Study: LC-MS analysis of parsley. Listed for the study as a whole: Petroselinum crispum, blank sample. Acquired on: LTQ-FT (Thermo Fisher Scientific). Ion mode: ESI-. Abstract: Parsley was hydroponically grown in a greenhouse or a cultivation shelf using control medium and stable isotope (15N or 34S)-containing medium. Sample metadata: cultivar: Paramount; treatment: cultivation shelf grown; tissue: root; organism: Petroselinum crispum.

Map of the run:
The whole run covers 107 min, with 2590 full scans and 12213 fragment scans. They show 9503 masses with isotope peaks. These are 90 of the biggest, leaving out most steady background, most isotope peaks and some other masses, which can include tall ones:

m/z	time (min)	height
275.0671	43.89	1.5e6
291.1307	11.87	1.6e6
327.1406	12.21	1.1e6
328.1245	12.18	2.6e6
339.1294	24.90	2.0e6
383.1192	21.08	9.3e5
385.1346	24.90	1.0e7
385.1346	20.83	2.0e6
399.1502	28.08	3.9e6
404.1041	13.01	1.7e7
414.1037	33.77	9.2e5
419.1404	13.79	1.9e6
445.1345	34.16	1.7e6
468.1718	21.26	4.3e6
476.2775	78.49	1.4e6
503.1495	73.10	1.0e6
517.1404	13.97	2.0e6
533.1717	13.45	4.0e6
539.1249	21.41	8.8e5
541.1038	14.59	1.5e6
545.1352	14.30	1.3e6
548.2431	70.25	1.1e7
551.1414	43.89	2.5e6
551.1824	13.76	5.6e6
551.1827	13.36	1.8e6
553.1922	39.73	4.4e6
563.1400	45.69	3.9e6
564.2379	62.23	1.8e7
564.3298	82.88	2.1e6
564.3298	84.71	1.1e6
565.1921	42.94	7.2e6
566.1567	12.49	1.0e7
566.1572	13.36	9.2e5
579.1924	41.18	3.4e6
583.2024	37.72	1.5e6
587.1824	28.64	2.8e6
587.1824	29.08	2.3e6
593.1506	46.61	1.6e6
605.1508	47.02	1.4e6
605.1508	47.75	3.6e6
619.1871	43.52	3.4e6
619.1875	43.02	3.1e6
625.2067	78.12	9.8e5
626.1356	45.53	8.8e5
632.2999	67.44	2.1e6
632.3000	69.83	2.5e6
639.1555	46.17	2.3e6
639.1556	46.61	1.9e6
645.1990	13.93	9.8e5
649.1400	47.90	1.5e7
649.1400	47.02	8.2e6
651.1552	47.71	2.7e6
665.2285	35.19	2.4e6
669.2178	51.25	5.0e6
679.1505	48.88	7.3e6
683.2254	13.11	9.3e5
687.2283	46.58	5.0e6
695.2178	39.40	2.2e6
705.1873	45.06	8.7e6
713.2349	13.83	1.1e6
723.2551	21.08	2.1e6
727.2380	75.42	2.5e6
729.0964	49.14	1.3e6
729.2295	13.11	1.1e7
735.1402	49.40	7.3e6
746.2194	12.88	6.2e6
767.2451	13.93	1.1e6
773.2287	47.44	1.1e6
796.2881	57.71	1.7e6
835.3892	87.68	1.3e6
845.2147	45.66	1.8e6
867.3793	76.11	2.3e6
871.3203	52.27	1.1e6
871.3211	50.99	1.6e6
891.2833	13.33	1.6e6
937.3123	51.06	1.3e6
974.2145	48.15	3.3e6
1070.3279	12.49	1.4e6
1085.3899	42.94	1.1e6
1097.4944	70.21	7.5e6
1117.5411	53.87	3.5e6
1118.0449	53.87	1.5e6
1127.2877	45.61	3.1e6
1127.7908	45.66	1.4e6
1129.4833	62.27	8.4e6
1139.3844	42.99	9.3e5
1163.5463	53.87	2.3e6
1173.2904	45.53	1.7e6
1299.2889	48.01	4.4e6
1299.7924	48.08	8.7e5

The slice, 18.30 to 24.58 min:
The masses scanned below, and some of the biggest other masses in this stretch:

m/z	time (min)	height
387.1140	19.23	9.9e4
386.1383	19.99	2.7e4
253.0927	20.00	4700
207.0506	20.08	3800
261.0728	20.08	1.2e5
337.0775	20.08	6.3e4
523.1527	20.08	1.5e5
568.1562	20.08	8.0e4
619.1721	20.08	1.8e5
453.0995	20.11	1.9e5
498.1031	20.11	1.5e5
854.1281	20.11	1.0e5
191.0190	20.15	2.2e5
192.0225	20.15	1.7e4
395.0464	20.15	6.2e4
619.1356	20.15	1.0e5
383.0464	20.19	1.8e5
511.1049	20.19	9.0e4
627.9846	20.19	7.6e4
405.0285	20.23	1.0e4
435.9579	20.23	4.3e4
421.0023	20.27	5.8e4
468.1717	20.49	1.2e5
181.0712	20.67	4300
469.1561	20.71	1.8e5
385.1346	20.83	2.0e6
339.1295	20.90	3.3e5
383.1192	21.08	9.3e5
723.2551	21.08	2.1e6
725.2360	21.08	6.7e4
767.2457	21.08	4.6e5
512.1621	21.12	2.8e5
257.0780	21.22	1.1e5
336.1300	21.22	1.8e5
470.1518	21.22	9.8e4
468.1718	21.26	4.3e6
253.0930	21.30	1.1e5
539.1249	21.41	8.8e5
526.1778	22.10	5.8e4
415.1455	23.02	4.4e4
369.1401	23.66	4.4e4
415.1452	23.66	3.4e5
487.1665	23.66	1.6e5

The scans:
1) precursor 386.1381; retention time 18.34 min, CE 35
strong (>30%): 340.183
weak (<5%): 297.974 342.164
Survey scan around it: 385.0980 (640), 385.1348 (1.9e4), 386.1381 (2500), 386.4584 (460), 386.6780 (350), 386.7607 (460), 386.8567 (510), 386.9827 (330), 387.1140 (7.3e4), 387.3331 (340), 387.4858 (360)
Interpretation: Ion formula probably C14H25O12-. The selected precursor is its M+1 isotope peak. The spectrum may be mixed.

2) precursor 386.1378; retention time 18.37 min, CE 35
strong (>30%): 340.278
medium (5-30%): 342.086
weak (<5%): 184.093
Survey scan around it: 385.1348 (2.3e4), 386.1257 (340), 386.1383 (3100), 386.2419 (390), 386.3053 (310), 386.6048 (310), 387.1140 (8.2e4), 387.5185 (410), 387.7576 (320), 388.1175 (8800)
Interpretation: Ion formula probably C14H25O12-. The selected precursor is its M+1 isotope peak.

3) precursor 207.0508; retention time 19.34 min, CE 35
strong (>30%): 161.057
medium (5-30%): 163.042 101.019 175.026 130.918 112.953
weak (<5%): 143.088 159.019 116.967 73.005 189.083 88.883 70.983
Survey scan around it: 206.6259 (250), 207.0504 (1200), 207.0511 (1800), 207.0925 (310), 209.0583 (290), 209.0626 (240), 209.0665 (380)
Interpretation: Ion formula probably C7H11O7-. Much of the strong signal is not assigned to this ion. The spectrum may be mixed.

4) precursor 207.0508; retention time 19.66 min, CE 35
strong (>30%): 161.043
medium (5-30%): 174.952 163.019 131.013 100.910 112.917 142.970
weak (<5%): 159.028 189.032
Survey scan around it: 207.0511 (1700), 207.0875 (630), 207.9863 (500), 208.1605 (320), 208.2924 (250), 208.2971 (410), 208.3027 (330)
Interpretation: Composition C7H11O7-; not identified further.

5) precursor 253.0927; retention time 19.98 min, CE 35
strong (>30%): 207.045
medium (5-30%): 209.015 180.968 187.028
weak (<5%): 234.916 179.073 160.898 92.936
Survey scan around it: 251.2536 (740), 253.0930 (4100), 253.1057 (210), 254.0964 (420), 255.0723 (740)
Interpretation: Ion formula probably C9H17O8-. Much of the strong signal is not assigned to this ion.

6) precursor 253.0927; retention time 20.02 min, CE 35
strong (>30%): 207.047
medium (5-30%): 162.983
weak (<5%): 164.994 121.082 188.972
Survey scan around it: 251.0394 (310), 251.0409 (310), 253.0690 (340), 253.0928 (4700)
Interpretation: Ion formula probably C9H17O8-. Much of the strong signal is not assigned to this ion.

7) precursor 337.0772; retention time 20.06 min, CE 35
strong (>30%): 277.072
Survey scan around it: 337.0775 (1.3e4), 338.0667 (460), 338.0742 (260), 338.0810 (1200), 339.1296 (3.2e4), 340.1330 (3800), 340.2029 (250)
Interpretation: Ion formula probably C12H17O11-. This scan alone may not settle the call. Much of the strong signal is not assigned to this ion.

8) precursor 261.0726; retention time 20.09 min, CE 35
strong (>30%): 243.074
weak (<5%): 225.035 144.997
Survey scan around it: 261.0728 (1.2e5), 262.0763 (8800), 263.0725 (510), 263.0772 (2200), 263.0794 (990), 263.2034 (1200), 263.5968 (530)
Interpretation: Composition C9H13N2O7-; not identified further. This scan alone may not settle the call. Much of the strong signal is not assigned to this ion.

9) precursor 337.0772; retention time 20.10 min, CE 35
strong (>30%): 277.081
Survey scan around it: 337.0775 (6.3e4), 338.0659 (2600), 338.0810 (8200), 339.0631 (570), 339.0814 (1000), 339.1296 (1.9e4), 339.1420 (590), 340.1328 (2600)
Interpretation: Composition C12H17O11-; not identified further. This scan alone may not settle the call. Much of the strong signal is not assigned to this ion.

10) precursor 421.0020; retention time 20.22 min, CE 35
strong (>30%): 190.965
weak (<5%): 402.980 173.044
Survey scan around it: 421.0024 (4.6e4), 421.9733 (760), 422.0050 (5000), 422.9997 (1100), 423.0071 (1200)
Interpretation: Likely inorganic or metal-containing ion.

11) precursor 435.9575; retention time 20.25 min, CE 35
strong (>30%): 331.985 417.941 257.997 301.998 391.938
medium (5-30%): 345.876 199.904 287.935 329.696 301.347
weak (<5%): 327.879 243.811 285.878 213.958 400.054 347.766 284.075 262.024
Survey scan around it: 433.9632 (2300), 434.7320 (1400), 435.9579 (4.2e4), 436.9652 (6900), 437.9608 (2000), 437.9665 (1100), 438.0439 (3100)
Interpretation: Likely inorganic or metal-containing ion.

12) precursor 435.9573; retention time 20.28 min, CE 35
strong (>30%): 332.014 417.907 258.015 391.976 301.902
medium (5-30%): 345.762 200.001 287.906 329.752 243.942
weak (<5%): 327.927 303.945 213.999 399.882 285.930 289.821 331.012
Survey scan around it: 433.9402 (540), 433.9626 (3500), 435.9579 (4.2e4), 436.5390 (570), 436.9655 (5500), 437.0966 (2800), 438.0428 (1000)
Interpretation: Likely inorganic or metal-containing ion.

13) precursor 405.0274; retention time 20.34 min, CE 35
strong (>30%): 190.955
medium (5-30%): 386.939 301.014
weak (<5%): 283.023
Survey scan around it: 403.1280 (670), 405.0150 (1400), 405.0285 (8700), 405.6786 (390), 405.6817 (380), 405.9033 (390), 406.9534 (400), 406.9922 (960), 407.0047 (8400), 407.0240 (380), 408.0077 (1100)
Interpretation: Likely inorganic or metal-containing ion.

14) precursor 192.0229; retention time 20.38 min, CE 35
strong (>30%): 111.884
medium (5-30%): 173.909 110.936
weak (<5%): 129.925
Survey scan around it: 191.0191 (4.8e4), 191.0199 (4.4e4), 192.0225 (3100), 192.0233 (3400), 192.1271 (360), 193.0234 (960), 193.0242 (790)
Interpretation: Likely inorganic or metal-containing ion. The spectrum may be mixed.

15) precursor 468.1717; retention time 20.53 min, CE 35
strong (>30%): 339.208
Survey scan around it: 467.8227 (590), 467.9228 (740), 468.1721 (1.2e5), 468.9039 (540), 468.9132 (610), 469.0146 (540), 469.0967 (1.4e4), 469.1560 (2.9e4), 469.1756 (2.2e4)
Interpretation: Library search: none. Formula candidates: C22H32NO6P2- 0.22.

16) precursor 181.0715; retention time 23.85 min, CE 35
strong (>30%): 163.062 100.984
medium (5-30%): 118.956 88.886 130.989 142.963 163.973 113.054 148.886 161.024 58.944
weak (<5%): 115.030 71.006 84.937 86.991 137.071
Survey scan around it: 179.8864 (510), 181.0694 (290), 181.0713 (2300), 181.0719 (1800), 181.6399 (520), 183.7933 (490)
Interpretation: [M-H]- of C6H14O6; probably Mannitol, OCC(O)C(O)C(O)C(O)CO or a near isomer. Much of the strong signal is not assigned to this ion. The spectrum may be mixed.

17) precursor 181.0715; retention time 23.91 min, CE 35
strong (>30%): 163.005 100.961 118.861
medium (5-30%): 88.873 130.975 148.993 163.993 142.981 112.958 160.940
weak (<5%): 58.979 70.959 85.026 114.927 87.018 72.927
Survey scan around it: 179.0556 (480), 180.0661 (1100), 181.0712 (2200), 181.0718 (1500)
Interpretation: Ion formula probably C6H13O6-. Much of the strong signal is not assigned to this ion.

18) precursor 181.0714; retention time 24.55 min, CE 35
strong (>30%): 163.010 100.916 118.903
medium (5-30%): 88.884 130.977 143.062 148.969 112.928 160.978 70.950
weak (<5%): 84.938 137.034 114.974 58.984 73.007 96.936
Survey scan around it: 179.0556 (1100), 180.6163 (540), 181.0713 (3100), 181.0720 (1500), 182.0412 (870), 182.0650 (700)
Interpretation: Ion formula probably C6H13O6-. This scan alone may not settle the call. Much of the strong signal is not assigned to this ion.

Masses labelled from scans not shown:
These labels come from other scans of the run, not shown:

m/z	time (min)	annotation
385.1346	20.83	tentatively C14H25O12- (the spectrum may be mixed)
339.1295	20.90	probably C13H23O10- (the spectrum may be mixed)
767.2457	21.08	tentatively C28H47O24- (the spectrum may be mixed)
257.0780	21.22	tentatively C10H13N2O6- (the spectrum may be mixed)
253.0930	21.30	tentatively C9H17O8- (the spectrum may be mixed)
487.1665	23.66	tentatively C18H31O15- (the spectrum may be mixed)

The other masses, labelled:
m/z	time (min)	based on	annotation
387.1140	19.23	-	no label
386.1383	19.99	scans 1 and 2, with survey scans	probably an isotope peak of 385.1347
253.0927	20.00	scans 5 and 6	tentatively C9H17O8- (the spectrum may be mixed)
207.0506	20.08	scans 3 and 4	tentatively C7H11O7- (the spectrum may be mixed)
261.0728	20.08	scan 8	probably C9H13N2O7- (the spectrum may be mixed)
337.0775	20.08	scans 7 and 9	tentatively C12H17O11- (the spectrum may be mixed)
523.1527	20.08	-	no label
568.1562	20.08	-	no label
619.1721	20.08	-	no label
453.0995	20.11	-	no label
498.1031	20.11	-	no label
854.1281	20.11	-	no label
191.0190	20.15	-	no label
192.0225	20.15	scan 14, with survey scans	probably an isotope peak of 191.0190
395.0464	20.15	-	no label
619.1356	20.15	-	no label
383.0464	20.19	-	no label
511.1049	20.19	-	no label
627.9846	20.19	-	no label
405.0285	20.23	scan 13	probably an inorganic or metal-containing ion
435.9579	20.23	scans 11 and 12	probably an inorganic or metal-containing ion
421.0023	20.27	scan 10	probably an inorganic or metal-containing ion
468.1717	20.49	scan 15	no label
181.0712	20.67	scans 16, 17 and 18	likely Mannitol or an isomer, C6H14O6 [M-H]- (the spectrum may be mixed)
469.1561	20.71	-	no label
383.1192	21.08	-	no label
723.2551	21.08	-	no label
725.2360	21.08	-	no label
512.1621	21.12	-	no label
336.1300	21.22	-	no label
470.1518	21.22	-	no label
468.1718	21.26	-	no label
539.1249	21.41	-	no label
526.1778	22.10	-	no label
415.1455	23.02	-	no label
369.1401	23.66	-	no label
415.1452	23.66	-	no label